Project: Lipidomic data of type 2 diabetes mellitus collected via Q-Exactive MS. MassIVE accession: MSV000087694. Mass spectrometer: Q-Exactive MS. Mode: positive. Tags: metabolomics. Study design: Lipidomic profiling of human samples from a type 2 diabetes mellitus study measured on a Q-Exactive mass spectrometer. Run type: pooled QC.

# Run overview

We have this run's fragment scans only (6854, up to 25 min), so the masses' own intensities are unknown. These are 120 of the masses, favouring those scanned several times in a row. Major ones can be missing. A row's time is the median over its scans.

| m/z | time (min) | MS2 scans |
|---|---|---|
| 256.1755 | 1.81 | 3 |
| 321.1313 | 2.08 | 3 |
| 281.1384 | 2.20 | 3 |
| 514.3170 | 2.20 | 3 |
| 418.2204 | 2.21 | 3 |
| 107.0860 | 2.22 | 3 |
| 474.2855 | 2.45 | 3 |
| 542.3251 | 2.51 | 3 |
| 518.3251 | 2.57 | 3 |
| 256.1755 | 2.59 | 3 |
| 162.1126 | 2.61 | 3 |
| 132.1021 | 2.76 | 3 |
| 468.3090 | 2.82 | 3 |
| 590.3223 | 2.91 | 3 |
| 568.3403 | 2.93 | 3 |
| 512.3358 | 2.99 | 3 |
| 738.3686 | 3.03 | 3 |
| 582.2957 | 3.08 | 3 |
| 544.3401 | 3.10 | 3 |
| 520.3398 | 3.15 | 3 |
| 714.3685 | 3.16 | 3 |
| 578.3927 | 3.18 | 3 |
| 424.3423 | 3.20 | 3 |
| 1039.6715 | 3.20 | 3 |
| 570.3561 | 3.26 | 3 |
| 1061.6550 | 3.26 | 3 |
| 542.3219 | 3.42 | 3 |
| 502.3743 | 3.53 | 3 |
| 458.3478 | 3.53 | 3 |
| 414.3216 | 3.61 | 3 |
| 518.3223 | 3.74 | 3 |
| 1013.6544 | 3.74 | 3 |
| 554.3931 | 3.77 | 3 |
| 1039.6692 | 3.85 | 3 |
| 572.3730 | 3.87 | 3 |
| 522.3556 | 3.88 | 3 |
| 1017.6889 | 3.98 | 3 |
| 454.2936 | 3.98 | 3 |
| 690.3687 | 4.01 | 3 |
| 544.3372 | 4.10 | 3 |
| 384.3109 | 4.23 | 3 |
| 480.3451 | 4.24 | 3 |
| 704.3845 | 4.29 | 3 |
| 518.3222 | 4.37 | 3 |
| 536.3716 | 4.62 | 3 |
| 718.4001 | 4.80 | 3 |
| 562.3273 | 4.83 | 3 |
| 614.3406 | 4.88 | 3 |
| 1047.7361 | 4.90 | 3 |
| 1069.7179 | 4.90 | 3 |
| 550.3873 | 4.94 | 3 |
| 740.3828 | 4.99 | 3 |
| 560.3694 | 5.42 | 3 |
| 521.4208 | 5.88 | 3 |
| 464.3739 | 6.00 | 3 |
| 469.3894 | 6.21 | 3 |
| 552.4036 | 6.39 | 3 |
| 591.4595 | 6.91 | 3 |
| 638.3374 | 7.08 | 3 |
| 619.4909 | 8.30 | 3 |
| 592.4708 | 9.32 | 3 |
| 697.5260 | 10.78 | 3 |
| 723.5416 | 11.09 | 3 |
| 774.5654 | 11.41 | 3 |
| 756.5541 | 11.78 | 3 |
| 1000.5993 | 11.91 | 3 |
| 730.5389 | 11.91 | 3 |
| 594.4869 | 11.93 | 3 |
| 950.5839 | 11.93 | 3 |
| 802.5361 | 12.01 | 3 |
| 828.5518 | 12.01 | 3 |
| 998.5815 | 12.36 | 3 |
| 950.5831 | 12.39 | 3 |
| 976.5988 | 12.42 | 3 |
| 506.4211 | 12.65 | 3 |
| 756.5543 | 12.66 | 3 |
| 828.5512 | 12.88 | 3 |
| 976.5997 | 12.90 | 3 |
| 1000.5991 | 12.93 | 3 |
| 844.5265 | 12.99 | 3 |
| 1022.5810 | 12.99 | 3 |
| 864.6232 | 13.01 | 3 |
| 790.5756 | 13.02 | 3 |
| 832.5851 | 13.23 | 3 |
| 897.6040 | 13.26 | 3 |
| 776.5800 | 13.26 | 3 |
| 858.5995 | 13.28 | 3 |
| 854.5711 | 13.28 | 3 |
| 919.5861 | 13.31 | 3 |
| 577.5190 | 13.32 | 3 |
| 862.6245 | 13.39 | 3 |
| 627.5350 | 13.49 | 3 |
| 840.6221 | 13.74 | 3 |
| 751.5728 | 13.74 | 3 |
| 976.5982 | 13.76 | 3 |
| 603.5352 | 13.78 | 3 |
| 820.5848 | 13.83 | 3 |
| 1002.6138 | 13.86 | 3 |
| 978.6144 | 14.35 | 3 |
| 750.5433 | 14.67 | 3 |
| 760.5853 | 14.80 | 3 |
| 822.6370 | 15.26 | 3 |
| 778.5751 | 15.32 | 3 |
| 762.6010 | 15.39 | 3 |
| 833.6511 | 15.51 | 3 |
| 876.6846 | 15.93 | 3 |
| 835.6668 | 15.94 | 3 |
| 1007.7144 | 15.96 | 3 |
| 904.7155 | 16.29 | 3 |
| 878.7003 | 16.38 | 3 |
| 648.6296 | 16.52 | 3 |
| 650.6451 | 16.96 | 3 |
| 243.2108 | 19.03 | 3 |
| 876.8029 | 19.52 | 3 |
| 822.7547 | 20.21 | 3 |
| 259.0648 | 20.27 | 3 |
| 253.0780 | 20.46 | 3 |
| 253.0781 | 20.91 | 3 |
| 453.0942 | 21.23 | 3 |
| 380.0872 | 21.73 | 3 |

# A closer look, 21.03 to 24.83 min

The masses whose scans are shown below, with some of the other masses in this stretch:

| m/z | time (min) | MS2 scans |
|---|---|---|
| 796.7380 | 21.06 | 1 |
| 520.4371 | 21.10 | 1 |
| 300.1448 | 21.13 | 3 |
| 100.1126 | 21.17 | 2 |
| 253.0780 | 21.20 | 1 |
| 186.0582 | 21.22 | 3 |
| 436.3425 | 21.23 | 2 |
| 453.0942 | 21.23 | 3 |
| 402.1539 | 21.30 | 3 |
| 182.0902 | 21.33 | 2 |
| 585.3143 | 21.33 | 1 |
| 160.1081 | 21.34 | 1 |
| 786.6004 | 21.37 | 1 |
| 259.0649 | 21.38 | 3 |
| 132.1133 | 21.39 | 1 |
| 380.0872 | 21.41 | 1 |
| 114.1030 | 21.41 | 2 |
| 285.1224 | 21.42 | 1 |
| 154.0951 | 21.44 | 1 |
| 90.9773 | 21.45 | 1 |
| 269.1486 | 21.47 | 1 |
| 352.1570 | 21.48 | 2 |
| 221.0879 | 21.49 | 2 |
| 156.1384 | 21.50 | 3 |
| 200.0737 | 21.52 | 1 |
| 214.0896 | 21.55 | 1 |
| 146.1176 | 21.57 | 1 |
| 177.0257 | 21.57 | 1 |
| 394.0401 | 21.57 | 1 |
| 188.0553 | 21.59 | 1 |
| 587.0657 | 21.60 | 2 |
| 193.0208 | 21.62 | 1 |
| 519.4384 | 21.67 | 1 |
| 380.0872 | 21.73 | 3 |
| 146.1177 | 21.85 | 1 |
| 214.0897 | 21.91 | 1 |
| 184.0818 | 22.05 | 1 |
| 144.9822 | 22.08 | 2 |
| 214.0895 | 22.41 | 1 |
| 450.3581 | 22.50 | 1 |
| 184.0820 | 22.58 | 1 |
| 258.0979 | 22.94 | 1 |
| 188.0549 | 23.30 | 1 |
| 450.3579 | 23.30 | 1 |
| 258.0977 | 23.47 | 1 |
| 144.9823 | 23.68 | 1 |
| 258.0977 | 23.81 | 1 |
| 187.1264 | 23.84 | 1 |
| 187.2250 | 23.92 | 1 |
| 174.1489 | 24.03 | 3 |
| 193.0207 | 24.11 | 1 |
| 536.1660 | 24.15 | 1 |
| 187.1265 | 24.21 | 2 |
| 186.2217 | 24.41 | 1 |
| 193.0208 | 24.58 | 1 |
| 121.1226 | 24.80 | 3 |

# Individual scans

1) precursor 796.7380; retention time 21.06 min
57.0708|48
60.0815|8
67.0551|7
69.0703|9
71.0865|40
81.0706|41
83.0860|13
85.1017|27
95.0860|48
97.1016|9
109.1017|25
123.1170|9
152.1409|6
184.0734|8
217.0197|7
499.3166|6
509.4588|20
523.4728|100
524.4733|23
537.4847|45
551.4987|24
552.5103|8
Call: Tentative composition C49H98NO6+.
Peak assignments: 523.4728 = C33H63O4+; 509.4588 = C32H61O4+; 123.1170 = C9H15+; 109.1017 = C8H13+; 97.1016 = C7H13+; 95.0860 = C7H11+; 85.1017 = C6H13+; 83.0860 = C6H11+; 81.0706 = C6H9+; 71.0865 = C5H11+; 69.0703 = C5H9+; 67.0551 = C5H7+; 57.0708 = C4H9+

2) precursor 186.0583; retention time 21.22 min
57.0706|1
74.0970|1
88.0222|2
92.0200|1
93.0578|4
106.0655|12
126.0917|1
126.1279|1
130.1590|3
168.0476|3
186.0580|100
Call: Tentative composition C8H12NO2S+.
Peak assignments: 186.0580 = precursor; 168.0476 = C8H10NOS+ (H2O lost); 126.0917 = C7H12NO+ (COS lost); 106.0655 = C7H8N+ (CH4O2S lost); 93.0578 = C6H7N+•; 88.0222 = C3H6NS+ (C5H6O2 lost); 57.0706 = C4H9+

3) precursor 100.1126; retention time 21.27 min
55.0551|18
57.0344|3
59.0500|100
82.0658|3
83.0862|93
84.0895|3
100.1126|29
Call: Losses from the precursor: NH3 to 83.0862, C2H7N to 55.0551. Small ions: 83.0862 C6H11+.

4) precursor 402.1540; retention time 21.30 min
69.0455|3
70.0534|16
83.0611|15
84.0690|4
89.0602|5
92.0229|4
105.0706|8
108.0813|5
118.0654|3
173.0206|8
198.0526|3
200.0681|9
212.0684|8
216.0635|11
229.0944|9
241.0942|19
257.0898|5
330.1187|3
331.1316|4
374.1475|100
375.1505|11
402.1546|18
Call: Small ions: 105.0706 C8H9+, 83.0611 C4H7N2+.

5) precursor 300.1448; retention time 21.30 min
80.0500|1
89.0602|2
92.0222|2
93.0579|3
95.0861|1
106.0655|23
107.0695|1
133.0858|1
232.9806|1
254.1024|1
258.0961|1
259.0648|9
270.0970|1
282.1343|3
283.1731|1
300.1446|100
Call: Losses from the precursor: H2O to 282.1343. Small ions: 106.0655 C7H8N+, 89.0602 C4H9O2+.

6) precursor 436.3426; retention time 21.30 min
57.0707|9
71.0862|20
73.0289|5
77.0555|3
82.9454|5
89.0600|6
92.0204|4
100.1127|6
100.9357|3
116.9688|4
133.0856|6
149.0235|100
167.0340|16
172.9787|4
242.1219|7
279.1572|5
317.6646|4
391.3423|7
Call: Likely formula C26H42O4 ([M+NH4]+, ion C26H46NO4+).
Chance of each structure for C26H42O4 [M+NH4]+: Dinonyl phthalate, CCCCCCCCCOC(=O)c1ccccc1C(=O)OCCCCCCCCC (11%); Octyl decyl phthalate, CCCCCCCCCCOC(=O)c1ccccc1C(=O)OCCCCCCCC (5%); 1-O-heptyl 2-O-undecyl benzene-1,2-dicarboxylate, CCCCCCCCCCCOC(=O)c1ccccc1C(=O)OCCCCCCC (4%); bis(2-ethylheptyl) benzene-1,2-dicarboxylate, CCCCCC(CC)COC(=O)c1ccccc1C(=O)OCC(CC)CCCCC (3%); not listed (77%)
Peak assignments: 167.0340 = C8H7O4+; 149.0235 = C8H5O3+; 73.0289 = C3H5O2+; 71.0862 = C5H11+; 57.0707 = C4H9+

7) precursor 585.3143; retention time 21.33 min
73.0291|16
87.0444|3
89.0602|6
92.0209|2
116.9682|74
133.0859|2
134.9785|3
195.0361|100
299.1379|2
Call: Small ions: 89.0602 C4H9O2+, 73.0291 C3H5O2+.

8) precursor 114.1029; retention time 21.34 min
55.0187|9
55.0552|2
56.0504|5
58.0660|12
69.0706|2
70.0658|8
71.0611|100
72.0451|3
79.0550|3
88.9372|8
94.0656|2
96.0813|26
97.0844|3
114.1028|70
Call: Likely formula C5H11N3 ([M+H]+, ion C5H12N3+).
Peak assignments: 114.1028 = precursor; 71.0611 = C3H7N2+ (C2H5N lost); 70.0658 = C4H8N+ (CH4N2 lost); 58.0660 = C3H8N+ (C2H4N2 lost); 56.0504 = C3H6N+ (C2H6N2 lost)

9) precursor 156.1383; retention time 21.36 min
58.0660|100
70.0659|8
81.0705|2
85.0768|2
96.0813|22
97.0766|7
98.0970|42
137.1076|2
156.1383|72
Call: Tentatively Triacetonamine, CC1(C)CC(=O)CC(C)(C)N1 (C9H17NO, [M+H]+).
Chance of each structure for C9H17NO [M+H]+: Triacetonamine, CC1(C)CC(=O)CC(C)(C)N1 (66%); not listed (34%)
Peak assignments: 156.1383 = precursor; 98.0970 = C6H12N+ (C3H6O lost); 96.0813 = C6H10N+ (C3H8O lost); 70.0659 = C4H8N+ (C5H10O lost); 58.0660 = C3H8N+ (C6H10O lost)

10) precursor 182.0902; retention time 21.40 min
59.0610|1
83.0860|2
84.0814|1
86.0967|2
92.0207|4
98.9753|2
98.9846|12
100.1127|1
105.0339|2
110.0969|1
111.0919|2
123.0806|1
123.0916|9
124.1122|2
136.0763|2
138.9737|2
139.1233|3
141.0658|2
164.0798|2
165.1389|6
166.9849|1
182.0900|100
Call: Ion formula C6H13N3NaO2+; adduct and structure open. This ion alone may not settle the call.

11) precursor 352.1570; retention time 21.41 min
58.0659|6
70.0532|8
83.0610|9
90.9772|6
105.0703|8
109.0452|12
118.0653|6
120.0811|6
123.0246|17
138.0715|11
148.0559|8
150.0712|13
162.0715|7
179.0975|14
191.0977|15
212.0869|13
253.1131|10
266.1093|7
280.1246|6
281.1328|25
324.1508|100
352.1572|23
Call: Small ions: 120.0811 C8H10N+, 118.0653 C8H8N+, 105.0703 C8H9+, 83.0610 C4H7N2+.

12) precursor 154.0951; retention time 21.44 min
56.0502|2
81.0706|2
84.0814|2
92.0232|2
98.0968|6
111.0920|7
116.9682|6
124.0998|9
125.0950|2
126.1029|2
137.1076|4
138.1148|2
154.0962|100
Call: Ion formula C5H13N3NaO+; adduct and structure open. This ion alone may not settle the call.

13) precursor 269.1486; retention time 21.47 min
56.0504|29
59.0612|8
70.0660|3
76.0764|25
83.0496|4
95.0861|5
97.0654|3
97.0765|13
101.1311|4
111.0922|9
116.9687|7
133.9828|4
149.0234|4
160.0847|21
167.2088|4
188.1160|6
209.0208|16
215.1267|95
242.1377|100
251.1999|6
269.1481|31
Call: Losses from the precursor: HCN to 242.1377. Small ions: 111.0922 C6H11N2+, 97.0765 C5H9N2+, 95.0861 C7H11+, 76.0764 C3H10NO+.

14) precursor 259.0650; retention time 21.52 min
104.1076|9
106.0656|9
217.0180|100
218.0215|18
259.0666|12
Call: Ranked ion formulas (unconfirmed): C12H11N4OS+ 0.52. The first would be C12H10N4OS as [M+H]+. Under C12H11N4OS+: assigned ions: 217.0180 C9H5N4OS+, 106.0656 C7H8N+. Losses from the precursor: C3H6 to 217.0180.

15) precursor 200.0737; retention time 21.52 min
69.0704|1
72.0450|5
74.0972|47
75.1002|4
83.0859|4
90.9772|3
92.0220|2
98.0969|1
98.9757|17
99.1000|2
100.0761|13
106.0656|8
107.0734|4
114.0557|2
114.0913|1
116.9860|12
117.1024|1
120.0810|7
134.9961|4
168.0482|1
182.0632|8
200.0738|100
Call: Losses from the precursor: H2O to 182.0632. Small ions: 120.0810 C8H10N+, 106.0656 C7H8N+, 100.0761 C5H10NO+, 83.0859 C6H11+, 74.0972 C4H12N+, 72.0450 C3H6NO+. Often a marker: 120.0810 (phenylalanine immonium); isomers are possible.

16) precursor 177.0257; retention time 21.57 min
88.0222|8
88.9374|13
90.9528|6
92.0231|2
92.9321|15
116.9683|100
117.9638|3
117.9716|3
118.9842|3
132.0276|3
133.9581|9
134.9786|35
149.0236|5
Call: Reads as inorganic or metal-containing ion.

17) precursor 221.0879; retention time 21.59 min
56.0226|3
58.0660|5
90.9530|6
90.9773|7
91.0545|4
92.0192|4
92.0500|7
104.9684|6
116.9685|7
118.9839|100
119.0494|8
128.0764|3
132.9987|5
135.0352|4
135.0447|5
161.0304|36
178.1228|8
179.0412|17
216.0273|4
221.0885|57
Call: Losses from the precursor: C3H6 to 179.0412. Small ions: 92.0500 C6H6N+.

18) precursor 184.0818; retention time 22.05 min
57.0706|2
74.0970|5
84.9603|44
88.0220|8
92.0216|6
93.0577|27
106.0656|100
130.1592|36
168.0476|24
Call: Unknown.

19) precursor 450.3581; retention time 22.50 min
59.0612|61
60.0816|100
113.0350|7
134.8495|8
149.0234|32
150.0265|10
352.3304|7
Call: Small ions: 149.0234 C8H5O3+, 113.0350 C4H5N2O2+. Often a marker: 149.0234 (phthalate); isomers are possible.

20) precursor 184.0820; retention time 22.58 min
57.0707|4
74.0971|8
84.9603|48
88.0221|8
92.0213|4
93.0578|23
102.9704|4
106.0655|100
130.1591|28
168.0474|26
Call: Unknown.

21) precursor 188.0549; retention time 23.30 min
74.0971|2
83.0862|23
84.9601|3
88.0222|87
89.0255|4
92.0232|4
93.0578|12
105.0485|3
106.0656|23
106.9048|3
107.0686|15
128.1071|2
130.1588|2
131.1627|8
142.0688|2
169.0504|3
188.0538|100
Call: Not annotated.

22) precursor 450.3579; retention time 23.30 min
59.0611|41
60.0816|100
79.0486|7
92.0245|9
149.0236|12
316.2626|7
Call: Small ions: 149.0236 C8H5O3+, 92.0245 C4H2N3+, 59.0611 C2H7N2+.

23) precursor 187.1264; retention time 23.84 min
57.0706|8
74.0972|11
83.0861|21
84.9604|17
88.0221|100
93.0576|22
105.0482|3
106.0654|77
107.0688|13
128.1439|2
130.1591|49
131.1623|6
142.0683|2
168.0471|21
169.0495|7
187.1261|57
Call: [M+H]+ of C9H18N2S; a weak lead is 3-cyclohexyl-1,1-dimethylthiourea, CN(C)C(=S)NC1CCCCC1 or something close to it.

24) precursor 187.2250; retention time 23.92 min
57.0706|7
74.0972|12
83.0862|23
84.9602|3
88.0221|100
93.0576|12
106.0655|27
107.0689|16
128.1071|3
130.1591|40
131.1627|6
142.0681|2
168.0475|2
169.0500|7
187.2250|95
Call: Unassigned.

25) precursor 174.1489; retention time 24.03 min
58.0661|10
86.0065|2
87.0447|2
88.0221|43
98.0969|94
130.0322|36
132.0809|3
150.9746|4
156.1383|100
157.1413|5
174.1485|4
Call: Ion formula C9H20NO2+; adduct and structure open.
Peak assignments: 174.1485 = precursor; 156.1383 = C9H18NO+ (H2O lost); 98.0969 = C6H12N+ (C3H8O2 lost); 58.0661 = C3H8N+

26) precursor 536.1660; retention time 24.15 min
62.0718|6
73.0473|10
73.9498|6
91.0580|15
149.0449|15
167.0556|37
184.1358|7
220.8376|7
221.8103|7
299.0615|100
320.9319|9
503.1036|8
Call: Reads as siloxane background ion.

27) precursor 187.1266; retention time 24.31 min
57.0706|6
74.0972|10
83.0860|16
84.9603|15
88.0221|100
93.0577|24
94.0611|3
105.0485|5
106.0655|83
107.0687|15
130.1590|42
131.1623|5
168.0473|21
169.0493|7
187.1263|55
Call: [M+H]+ of C9H18N2S; a weak lead is 3-cyclohexyl-1,1-dimethylthiourea, CN(C)C(=S)NC1CCCCC1 or something close to it.

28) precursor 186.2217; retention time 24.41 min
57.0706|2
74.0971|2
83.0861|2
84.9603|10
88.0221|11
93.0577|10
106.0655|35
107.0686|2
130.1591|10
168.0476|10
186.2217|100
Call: Tentative composition C12H28N+. This spectrum alone may not be enough to confirm it.

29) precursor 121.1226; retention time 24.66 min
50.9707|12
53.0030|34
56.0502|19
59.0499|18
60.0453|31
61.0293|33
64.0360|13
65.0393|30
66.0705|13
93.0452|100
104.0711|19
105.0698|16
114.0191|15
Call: Unassigned.

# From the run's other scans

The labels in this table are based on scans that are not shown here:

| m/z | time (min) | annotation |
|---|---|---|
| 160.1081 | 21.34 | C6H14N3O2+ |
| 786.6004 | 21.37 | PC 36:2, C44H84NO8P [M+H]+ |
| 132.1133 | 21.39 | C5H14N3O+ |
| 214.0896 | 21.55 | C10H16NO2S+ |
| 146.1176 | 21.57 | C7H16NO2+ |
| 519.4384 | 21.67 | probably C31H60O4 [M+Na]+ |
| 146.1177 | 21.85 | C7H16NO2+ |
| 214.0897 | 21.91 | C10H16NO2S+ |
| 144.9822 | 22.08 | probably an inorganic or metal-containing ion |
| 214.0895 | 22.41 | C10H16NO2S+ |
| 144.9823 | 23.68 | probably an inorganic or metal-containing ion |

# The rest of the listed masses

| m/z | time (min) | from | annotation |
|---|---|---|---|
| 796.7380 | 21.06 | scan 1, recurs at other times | tentatively C49H98NO6+ (perhaps background, or a peak's tail) |
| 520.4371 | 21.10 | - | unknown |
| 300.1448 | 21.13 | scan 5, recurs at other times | unknown (perhaps background, or a peak's tail) |
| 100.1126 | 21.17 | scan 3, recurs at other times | unknown (perhaps background, or a peak's tail) |
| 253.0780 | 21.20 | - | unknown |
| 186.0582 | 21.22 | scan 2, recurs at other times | tentatively C8H12NO2S+ (perhaps background, or a peak's tail) |
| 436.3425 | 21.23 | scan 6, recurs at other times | probably C26H42O4 [M+NH4]+ (perhaps background, or a peak's tail) |
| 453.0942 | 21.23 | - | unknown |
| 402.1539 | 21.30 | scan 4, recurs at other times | unknown (perhaps background, or a peak's tail) |
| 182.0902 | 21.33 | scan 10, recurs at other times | probably C6H13N3NaO2+ (perhaps background, or a peak's tail) |
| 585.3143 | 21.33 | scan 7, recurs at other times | unknown (perhaps background, or a peak's tail) |
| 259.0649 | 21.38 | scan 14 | unknown |
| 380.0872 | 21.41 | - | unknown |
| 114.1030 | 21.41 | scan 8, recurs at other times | probably C5H11N3 [M+H]+ (perhaps background, or a peak's tail) |
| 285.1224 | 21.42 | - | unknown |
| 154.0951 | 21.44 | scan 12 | probably C5H13N3NaO+ |
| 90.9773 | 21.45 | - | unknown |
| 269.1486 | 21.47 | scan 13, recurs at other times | unknown (perhaps background, or a peak's tail) |
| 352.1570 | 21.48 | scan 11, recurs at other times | unknown (perhaps background, or a peak's tail) |
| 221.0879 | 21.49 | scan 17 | unknown |
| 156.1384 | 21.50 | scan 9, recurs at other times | tentatively Triacetonamine, C9H17NO [M+H]+, usually a lab contaminant (perhaps background, or a peak's tail) |
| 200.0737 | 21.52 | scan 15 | unknown |
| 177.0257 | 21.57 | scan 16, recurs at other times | probably an inorganic or metal-containing ion (perhaps background, or a peak's tail) |
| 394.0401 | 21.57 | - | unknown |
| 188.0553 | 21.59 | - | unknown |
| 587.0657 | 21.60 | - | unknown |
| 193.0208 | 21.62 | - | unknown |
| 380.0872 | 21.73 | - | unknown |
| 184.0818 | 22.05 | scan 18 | unknown |
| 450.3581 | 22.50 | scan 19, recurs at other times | unknown (perhaps background, or a peak's tail) |
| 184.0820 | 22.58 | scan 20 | unknown |
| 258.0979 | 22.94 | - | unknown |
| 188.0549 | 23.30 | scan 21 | unknown |
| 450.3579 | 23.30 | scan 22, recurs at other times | unknown (perhaps background, or a peak's tail) |
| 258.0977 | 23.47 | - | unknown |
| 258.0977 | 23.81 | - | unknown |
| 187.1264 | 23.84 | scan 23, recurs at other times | tentatively 3-cyclohexyl-1,1-dimethylthiourea or an isomer, C9H18N2S [M+H]+ (perhaps background, or a peak's tail) |
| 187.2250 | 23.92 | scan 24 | unknown |
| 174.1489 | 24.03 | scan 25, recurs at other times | C9H20NO2+ (perhaps background, or a peak's tail) |
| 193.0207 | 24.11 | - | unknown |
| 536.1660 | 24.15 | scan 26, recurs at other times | probably a siloxane background ion (perhaps background, or a peak's tail) |
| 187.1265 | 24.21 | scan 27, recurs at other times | tentatively 3-cyclohexyl-1,1-dimethylthiourea or an isomer, C9H18N2S [M+H]+ (perhaps background, or a peak's tail) |
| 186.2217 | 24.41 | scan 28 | tentatively C12H28N+ |
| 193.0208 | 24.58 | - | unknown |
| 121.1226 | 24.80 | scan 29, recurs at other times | unknown (perhaps background, or a peak's tail) |